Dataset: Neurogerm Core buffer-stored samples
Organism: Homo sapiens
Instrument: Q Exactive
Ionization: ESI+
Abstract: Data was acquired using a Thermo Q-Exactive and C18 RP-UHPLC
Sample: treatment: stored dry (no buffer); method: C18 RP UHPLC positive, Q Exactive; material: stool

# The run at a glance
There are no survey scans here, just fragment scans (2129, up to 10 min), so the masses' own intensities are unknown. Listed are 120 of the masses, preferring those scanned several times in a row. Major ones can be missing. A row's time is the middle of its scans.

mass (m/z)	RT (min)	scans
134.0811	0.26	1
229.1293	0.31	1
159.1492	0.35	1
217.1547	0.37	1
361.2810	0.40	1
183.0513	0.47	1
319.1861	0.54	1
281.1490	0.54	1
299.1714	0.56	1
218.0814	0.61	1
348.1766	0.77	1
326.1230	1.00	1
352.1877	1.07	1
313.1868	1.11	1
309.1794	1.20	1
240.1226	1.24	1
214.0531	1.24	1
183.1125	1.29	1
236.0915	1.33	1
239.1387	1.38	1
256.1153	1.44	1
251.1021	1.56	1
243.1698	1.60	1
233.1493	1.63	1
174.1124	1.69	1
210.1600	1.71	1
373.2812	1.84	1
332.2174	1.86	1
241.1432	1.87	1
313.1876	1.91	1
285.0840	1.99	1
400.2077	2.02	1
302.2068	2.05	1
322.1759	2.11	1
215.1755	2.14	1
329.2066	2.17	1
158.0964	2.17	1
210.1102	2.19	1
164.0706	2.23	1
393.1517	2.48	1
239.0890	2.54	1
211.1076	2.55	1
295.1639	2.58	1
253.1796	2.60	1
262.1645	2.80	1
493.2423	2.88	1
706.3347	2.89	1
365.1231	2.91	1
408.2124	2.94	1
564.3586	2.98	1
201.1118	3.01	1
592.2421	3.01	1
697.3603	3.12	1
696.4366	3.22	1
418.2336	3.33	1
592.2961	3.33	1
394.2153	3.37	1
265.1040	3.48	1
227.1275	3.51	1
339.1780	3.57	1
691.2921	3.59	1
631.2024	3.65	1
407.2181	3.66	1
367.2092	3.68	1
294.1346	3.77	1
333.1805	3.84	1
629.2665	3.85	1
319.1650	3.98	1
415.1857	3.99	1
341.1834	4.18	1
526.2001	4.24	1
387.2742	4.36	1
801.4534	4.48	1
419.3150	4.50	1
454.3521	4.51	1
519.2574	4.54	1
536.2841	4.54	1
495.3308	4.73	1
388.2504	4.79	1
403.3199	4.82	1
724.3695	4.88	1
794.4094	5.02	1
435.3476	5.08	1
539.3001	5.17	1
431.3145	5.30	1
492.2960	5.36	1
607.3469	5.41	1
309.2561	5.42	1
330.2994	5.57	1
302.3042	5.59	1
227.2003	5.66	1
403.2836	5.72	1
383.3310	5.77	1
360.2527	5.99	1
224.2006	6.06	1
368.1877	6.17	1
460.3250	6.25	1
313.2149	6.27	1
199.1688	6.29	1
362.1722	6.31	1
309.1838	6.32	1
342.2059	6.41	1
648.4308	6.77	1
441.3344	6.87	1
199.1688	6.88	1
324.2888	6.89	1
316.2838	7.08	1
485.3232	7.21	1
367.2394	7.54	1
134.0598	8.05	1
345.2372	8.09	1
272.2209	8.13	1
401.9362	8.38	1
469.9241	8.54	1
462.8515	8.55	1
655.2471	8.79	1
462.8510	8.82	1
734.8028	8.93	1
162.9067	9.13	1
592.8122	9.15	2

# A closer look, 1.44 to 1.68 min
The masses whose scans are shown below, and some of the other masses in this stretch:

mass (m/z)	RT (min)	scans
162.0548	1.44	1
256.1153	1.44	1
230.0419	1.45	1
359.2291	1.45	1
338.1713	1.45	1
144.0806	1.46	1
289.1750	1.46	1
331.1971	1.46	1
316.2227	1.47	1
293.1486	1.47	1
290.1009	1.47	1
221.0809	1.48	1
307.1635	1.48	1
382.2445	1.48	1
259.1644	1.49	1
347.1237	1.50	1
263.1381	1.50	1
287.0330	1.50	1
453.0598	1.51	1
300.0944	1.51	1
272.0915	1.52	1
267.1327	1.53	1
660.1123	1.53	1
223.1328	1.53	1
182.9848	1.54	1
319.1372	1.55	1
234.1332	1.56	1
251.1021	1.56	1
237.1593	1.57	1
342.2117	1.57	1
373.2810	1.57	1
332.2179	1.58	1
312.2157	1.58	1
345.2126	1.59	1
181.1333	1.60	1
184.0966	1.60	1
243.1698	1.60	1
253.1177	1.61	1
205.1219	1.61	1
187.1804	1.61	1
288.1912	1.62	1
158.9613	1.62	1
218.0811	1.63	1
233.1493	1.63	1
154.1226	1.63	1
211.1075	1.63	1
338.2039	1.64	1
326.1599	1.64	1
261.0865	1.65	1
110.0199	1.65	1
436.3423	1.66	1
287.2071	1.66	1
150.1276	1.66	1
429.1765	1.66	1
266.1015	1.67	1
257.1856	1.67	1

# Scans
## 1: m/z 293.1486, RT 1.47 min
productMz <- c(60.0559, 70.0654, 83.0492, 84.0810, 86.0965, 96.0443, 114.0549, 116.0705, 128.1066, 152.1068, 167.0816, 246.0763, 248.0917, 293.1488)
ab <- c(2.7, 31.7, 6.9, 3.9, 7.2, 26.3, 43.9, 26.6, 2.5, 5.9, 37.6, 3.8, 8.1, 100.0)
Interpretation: Composition C15H21N2O4+; not identified further. Estimated probability 0.99.
Structure candidates for C15H20N2O4 [M+H]+, most likely first:
- O=C(O)C1CCCN1C(=O)CCCCn1ccccc1=O, p=17%
- other, p=83%

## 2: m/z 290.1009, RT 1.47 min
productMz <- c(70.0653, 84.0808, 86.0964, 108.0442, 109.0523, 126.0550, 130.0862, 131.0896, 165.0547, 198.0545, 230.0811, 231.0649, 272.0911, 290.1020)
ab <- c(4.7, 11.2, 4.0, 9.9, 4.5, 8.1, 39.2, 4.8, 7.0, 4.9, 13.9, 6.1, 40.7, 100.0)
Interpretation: Composition C15H16NO5+; not identified further. Estimated probability 0.97.

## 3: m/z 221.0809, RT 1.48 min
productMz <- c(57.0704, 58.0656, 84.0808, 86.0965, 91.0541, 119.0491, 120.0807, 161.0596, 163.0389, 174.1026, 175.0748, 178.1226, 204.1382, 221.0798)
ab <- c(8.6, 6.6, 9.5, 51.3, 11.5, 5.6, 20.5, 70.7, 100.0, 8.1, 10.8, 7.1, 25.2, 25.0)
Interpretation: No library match. No confident formula. Mass differences fit CH2O2 to 175.0748, C2H4O2 to 161.0596. Low-mass fragments fit 91.0541 C7H7+, 86.0965 C5H12N+, 84.0808 C5H10N+, 58.0656 C3H8N+, 57.0704 C4H9+. Often a marker: 86.0965 (leucine or isoleucine immonium); isomers are possible.

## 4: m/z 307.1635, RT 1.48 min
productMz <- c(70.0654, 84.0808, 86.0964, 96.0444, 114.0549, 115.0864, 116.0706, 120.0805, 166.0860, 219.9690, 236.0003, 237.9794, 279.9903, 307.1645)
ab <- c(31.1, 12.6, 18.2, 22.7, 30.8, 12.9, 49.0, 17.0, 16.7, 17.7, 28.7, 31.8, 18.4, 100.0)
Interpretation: Ion formula probably C16H23N2O4+. Estimated probability 0.79.

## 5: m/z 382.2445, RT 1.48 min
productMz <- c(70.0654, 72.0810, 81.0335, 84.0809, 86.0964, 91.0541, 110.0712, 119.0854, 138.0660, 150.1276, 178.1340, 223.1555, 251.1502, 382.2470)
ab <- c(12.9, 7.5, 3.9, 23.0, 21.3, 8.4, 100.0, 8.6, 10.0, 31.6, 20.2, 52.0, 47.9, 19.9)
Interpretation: Tentatively CCC(C)C(NC(=O)C(Cc1cnc[nH]1)NC(=O)C(N)CC(C)C)C(=O)O or a related isomer (C18H31N5O4, [M+H]+). Estimated probability 0.52. Class: Polypeptides.

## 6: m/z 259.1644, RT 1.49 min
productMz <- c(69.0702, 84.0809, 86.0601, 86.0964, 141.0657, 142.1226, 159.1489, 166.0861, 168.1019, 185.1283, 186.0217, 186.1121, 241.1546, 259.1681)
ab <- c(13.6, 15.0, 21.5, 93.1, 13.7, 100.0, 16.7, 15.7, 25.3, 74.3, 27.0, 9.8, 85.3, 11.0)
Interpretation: C12H23N2O4+; most likely C12H22N2O4 as [M+H]+. No structure assigned. Estimated probability 0.97.
Structure candidates for C12H22N2O4 [M+H]+, most likely first:
- CCC(=O)NCCCCCNC(=O)CCC(=O)O (in silico), p=22%
- other, p=78%

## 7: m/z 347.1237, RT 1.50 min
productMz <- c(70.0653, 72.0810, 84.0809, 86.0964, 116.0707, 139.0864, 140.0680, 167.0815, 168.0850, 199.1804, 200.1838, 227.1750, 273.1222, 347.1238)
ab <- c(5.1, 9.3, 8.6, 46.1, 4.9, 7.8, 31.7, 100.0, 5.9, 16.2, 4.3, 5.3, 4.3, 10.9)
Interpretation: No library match. No confident formula. Low-mass fragments fit 167.0815 C8H11N2O2+, 86.0964 C5H12N+, 84.0809 C5H10N+, 72.0810 C4H10N+, 70.0653 C4H8N+. Often a marker: 86.0964 (leucine or isoleucine immonium); isomers are possible.

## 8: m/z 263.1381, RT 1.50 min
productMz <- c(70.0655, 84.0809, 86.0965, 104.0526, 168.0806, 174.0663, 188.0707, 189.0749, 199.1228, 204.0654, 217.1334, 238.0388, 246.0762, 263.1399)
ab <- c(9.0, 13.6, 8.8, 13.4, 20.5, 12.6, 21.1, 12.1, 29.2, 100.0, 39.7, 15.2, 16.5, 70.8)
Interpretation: Tentatively CCCNC(Cc1c[nH]c2ccc(O)cc12)C(=O)O or a related isomer (C14H18N2O3, [M+H]+). Estimated probability 0.51.
Structure candidates for C14H18N2O3 [M+H]+, most likely first:
- CCCNC(Cc1c[nH]c2ccc(O)cc12)C(=O)O, p=9%
- CC(CO)NC(Cc1c[nH]c2ccccc12)C(=O)O, p=7%
- 2-(2-hydroxypropylamino)-3-(1H-indol-3-yl)propanoic acid, CC(O)CNC(Cc1c[nH]c2ccccc12)C(=O)O, p=7%
- other, p=77%

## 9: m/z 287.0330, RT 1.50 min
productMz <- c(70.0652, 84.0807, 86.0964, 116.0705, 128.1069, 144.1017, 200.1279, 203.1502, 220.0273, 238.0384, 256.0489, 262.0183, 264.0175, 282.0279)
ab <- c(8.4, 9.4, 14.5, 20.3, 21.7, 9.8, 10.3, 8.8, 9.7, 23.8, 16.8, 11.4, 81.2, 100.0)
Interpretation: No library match. No confident formula. Low-mass fragments fit 86.0964 C5H12N+, 84.0807 C5H10N+, 70.0652 C4H8N+.

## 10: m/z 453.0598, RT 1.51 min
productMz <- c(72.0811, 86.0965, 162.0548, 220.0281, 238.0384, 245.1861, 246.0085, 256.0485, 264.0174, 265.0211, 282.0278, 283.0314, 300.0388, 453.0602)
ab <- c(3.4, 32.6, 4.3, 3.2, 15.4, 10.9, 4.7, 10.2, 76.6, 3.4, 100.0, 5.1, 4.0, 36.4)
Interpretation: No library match. Formula candidates: C18H17N2O10S+ 0.53. Top candidate: [M+H]+ of C18H16N2O10S. Low-mass fragments fit 86.0965 C5H12N+. Often a marker: 86.0965 (leucine or isoleucine immonium); isomers are possible.

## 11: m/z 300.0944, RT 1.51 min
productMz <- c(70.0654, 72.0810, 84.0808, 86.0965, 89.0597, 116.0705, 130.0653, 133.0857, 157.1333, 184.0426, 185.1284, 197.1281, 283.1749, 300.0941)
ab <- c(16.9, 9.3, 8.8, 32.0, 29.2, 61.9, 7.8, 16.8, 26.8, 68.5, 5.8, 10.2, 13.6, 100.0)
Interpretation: C13H15N3NaO4+; most likely C13H15N3O4 as [M+Na]+. No structure assigned. Another ion of the same compound would help confirm this. Estimated probability 0.77.

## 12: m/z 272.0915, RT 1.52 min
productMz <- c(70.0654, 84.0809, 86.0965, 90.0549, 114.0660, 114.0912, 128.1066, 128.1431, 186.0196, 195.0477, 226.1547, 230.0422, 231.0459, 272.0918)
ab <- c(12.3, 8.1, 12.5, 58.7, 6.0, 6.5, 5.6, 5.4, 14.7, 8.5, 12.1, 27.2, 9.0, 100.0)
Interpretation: Composition C15H14NO4+; not identified further. Another ion of the same compound would help confirm this.

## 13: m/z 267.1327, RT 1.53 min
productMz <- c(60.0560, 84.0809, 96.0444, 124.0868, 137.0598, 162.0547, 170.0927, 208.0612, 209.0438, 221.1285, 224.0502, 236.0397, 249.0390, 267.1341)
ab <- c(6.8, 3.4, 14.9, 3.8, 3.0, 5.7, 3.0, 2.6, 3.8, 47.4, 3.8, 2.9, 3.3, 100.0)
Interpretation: Ion formula probably C13H19N2O4+. This scan alone may not settle the call. Estimated probability 0.80.

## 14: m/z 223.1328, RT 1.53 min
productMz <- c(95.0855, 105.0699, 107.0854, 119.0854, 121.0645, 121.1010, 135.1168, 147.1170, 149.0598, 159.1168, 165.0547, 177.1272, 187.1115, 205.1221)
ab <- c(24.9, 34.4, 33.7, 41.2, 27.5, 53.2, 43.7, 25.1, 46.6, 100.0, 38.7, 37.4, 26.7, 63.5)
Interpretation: Precursor ion composition C13H19O3+; no structure assigned.

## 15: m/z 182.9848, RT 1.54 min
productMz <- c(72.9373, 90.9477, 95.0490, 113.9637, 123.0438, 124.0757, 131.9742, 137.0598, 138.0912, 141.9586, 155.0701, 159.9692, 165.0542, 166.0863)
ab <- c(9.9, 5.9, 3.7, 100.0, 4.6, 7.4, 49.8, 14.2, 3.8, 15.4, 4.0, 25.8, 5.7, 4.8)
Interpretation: Likely inorganic or metal-containing ion. Estimated probability 0.80.

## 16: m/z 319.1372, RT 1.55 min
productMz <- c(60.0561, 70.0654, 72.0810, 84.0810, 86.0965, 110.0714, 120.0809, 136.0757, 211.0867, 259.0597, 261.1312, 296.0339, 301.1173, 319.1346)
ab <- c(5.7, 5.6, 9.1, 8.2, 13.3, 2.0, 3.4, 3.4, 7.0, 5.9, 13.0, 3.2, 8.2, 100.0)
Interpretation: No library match. No confident formula. Low-mass fragments fit 136.0757 C8H10NO+, 86.0965 C5H12N+, 84.0810 C5H10N+, 72.0810 C4H10N+, 70.0654 C4H8N+. Often a marker: 136.0757 (tyrosine immonium), 86.0965 (leucine or isoleucine immonium), 84.0810 (lysine or pipecolate immonium); isomers are possible.

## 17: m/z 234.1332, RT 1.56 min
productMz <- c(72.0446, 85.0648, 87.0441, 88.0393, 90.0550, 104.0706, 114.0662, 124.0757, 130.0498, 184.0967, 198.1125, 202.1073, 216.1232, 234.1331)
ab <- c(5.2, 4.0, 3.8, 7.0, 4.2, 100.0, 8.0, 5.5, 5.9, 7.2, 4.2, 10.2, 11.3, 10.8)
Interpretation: Tentatively Methyl pantothenate, COC(=O)CCNC(=O)C(O)C(C)(C)CO (C10H19NO5, [M+H]+). Estimated probability 0.65.
Structure candidates for C10H19NO5 [M+H]+, most likely first:
- Methyl pantothenate, COC(=O)CCNC(=O)C(O)C(C)(C)CO, p=65%
- other, p=35%

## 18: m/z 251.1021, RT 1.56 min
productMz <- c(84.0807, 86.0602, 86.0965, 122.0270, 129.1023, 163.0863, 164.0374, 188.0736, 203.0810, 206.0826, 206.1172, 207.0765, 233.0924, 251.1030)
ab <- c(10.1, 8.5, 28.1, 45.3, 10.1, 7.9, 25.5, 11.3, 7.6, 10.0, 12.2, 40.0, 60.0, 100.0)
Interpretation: Composition C12H15N2O4+; not identified further. Estimated probability 0.99.

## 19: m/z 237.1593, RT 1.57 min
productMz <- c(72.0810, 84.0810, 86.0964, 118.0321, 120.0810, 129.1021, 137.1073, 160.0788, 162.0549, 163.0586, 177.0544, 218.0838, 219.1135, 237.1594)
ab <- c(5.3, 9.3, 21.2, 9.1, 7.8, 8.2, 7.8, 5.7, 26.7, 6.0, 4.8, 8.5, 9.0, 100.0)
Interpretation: Ion formula probably C13H21N2O2+.

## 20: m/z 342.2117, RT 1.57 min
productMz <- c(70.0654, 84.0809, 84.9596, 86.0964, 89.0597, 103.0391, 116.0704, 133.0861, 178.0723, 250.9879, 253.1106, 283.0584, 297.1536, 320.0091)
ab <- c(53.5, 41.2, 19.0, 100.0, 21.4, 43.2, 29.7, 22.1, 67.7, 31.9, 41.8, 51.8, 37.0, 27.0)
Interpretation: Composition C14H32NO8+; not identified further. This scan alone may not settle the call. Estimated probability 0.92.

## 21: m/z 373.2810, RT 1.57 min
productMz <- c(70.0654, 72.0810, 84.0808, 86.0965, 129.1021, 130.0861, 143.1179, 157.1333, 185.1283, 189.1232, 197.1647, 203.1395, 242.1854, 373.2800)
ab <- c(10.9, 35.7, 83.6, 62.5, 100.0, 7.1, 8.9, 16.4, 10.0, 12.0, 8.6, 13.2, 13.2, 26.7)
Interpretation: Tentatively Lys-Ile-Leu, CCC(C)C(NC(=O)C(N)CCCCN)C(=O)NC(CC(C)C)C(=O)O or a related isomer (C18H36N4O4, [M+H]+). Estimated probability 0.52. Class: Polypeptides.

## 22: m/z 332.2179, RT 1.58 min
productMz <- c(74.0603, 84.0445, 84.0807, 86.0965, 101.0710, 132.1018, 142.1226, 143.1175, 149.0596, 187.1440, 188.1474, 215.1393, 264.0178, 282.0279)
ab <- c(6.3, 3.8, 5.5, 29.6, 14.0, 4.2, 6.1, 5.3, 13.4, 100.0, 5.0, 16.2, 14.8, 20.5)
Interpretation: C15H30N3O5+; most likely C15H29N3O5 as [M+H]+. No structure assigned. Estimated probability 0.96.
Structure candidates for C15H29N3O5 [M+H]+, most likely first:
- Thr-Leu-Val, CC(C)CC(NC(=O)C(N)C(C)O)C(=O)NC(C(=O)O)C(C)C, p=16%
- Thr-Ile-Val, CCC(C)C(NC(=O)C(N)C(C)O)C(=O)NC(C(=O)O)C(C)C, p=11%
- other, p=73%

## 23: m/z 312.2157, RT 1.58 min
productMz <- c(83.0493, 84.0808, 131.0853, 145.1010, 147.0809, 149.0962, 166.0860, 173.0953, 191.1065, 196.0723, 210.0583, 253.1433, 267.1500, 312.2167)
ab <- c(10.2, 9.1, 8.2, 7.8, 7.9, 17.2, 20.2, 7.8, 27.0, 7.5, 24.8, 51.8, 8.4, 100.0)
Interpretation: C17H30NO4+; most likely C17H30NO4 as [M]+. No structure assigned. Estimated probability 0.93.
Structure candidates for C17H30NO4 [M]+, most likely first:
- C[N+](C)(C)CCOC(=O)CC1CCC(=O)C1CC=CCCO (in silico), p=13%
- other, p=87%

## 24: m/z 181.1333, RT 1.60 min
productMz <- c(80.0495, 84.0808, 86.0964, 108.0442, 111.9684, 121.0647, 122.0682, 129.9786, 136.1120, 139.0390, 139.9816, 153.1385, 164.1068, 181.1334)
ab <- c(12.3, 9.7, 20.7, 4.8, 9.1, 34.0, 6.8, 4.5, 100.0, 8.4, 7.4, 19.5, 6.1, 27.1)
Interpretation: Composition C10H17N2O+; not identified further. Estimated probability 0.94.
Structure candidates for C10H16N2O [M+H]+, most likely first:
- NCCCCCn1cccc1C=O (in silico), p=14%
- other, p=86%

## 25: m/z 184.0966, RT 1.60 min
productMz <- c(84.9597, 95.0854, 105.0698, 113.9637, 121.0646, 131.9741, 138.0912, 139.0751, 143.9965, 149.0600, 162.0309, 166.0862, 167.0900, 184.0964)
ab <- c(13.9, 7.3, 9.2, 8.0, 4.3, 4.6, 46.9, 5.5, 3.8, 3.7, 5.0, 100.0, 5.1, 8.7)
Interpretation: C9H14NO3+; most likely C9H13NO3 as [M+H]+. No structure assigned. Estimated probability 0.94.

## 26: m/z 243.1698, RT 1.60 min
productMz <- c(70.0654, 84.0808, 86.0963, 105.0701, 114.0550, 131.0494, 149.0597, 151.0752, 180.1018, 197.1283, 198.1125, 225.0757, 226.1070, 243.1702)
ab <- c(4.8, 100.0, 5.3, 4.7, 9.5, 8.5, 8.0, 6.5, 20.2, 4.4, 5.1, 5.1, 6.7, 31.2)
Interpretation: C12H23N2O3+; most likely C12H22N2O3 as [M+H]+. No structure assigned. Estimated probability 0.70.

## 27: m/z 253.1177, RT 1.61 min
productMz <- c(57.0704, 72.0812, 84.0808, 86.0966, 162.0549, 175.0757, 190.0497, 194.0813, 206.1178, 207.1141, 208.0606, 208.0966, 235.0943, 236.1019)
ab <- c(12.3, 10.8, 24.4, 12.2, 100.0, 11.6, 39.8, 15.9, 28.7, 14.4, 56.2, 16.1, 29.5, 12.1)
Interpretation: Composition C12H17N2O4+; not identified further. Estimated probability 0.94.

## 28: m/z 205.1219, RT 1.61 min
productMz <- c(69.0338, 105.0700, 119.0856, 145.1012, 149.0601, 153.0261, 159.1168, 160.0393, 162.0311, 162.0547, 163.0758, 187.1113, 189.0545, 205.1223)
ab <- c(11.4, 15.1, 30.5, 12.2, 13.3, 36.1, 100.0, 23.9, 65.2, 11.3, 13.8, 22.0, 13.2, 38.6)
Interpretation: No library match. No confident formula. Mass differences fit H2O to 187.1113, C3H6 to 163.0758, CH2O2 to 159.1168, C4H8 to 149.0601. Low-mass fragments fit 159.1168 C12H15+, 145.1012 C11H13+, 119.0856 C9H11+, 105.0700 C8H9+, 69.0338 C4H5O+.

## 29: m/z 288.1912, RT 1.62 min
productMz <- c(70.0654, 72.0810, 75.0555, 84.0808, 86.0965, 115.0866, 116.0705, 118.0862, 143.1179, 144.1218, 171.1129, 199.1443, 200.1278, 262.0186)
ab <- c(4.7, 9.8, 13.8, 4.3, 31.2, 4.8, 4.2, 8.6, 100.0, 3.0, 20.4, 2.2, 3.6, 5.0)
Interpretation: C13H26N3O4+; most likely C13H25N3O4 as [M+H]+. No structure assigned. Estimated probability 0.96.
Structure candidates for C13H25N3O4 [M+H]+, most likely first:
- Gly-Ile-Val, CCC(C)C(NC(=O)CN)C(=O)NC(C(=O)O)C(C)C, p=23%
- Gly-Leu-Val, CC(C)CC(NC(=O)CN)C(=O)NC(C(=O)O)C(C)C, p=7%
- other, p=70%

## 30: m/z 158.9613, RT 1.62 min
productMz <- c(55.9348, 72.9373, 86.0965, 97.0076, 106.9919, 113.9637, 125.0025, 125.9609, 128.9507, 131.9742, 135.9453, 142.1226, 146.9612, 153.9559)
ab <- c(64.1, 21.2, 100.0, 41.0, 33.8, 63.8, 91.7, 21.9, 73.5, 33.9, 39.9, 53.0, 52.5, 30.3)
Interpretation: Likely salt cluster ion. Estimated probability 0.80.

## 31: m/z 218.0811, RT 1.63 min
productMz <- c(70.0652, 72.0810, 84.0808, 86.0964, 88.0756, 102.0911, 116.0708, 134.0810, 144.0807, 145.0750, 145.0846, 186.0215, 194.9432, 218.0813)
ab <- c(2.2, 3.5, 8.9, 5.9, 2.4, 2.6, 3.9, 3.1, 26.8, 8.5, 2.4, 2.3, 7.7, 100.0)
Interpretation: Ion formula probably C12H12NO3+.

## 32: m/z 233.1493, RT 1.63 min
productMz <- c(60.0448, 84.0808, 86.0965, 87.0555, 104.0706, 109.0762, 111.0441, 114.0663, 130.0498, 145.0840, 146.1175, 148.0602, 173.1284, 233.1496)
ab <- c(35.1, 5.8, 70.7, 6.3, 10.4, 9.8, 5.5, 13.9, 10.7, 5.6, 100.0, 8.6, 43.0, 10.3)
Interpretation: Level 3: related to the [M+H]+ ion of Ser-Ile, CCC(C)C(NC(=O)C(N)CO)C(=O)O, with +CH2 (+14.0157 Da). 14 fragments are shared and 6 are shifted. That gives C10H20N2O4 ([M+H]+). Treat the relationship as a lead only.

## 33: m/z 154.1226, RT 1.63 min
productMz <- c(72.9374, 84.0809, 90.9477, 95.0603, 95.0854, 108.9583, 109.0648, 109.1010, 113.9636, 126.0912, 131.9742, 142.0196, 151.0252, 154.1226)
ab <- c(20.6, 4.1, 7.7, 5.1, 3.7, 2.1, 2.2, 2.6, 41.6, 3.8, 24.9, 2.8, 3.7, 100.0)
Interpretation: Ion formula probably C9H16NO+.

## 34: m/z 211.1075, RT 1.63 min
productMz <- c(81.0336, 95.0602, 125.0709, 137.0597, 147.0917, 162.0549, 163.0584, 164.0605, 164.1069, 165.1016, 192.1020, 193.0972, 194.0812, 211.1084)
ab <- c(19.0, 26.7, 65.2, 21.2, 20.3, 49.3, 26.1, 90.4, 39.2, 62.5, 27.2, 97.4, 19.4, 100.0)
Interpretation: Ion formula probably C10H15N2O3+. Estimated probability 0.76.

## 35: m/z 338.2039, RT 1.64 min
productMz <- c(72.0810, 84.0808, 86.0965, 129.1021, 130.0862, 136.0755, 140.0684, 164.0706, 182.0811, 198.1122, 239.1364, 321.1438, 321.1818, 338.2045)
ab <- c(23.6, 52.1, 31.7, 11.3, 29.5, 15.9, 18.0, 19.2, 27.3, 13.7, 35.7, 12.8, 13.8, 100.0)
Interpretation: Ion formula probably C15H29N3NaO4+. This spectrum alone may not be enough to confirm it. Estimated probability 0.50.

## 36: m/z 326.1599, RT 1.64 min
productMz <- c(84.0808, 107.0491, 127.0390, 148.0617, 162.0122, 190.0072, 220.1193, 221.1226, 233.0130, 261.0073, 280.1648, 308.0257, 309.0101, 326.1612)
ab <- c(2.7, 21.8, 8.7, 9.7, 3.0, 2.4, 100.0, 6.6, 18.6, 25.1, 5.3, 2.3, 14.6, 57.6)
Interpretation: Ion formula probably C17H20N5O2+. Estimated probability 0.58.
Structure candidates for C17H19N5O2 [M+H]+, most likely first:
- 4-[[[9-(oxan-2-yl)purin-6-yl]amino]methyl]phenol, Oc1ccc(CNc2ncnc3c2ncn3C2CCCCO2)cc1, p=50%
- other, p=50%

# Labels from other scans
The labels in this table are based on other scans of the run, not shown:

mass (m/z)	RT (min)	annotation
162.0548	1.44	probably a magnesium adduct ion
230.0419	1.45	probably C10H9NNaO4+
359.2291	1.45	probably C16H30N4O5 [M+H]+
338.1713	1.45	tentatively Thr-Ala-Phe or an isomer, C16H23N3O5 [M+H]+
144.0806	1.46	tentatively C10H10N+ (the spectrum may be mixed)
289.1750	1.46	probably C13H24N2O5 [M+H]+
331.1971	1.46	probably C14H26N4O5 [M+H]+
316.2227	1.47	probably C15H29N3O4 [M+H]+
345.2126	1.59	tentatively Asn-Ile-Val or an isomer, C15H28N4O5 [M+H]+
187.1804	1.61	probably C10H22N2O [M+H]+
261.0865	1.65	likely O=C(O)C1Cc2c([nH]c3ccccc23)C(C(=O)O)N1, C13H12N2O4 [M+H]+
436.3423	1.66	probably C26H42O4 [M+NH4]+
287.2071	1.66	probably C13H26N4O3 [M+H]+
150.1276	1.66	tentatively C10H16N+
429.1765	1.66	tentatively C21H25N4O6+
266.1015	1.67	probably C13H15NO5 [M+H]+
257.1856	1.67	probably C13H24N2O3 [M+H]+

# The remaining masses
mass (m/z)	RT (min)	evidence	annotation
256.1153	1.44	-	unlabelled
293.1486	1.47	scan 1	C15H21N2O4+
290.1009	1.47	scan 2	C15H16NO5+
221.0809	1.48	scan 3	unlabelled
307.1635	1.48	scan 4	tentatively C16H23N2O4+
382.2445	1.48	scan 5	tentatively CCC(C)C(NC(=O)C(Cc1cnc[nH]1)NC(=O)C(N)CC(C)C)C(=O)O or an isomer, C18H31N5O4 [M+H]+
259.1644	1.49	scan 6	probably C12H22N2O4 [M+H]+
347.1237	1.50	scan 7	unlabelled
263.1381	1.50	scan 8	tentatively CCCNC(Cc1c[nH]c2ccc(O)cc12)C(=O)O or an isomer, C14H18N2O3 [M+H]+
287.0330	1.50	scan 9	unlabelled
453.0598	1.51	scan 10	unlabelled
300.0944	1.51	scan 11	probably C13H15N3O4 [M+Na]+
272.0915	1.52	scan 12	probably C15H14NO4+
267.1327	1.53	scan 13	tentatively C13H19N2O4+
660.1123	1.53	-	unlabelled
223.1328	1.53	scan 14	C13H19O3+
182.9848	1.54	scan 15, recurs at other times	probably an inorganic or metal-containing ion (perhaps background, or a peak's tail)
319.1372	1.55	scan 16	unlabelled
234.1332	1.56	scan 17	tentatively Methyl pantothenate, C10H19NO5 [M+H]+
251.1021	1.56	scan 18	C12H15N2O4+
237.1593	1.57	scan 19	tentatively C13H21N2O2+
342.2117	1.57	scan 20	probably C14H32NO8+
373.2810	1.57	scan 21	tentatively Lys-Ile-Leu or an isomer, C18H36N4O4 [M+H]+
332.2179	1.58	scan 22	probably C15H29N3O5 [M+H]+
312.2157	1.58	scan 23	probably C17H30NO4 [M]+
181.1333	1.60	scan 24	C10H17N2O+
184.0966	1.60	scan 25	probably C9H13NO3 [M+H]+
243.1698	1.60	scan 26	probably C12H22N2O3 [M+H]+
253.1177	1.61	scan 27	C12H17N2O4+
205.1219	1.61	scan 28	unlabelled
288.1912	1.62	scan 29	probably C13H25N3O4 [M+H]+
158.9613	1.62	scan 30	probably a salt cluster ion
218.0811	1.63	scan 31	tentatively C12H12NO3+
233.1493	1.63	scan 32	probably C10H20N2O4 [M+H]+
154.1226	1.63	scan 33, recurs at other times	tentatively C9H16NO+ (perhaps background, or a peak's tail)
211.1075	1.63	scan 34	tentatively C10H15N2O3+
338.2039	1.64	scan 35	tentatively C15H29N3NaO4+
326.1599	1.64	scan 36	tentatively C17H20N5O2+
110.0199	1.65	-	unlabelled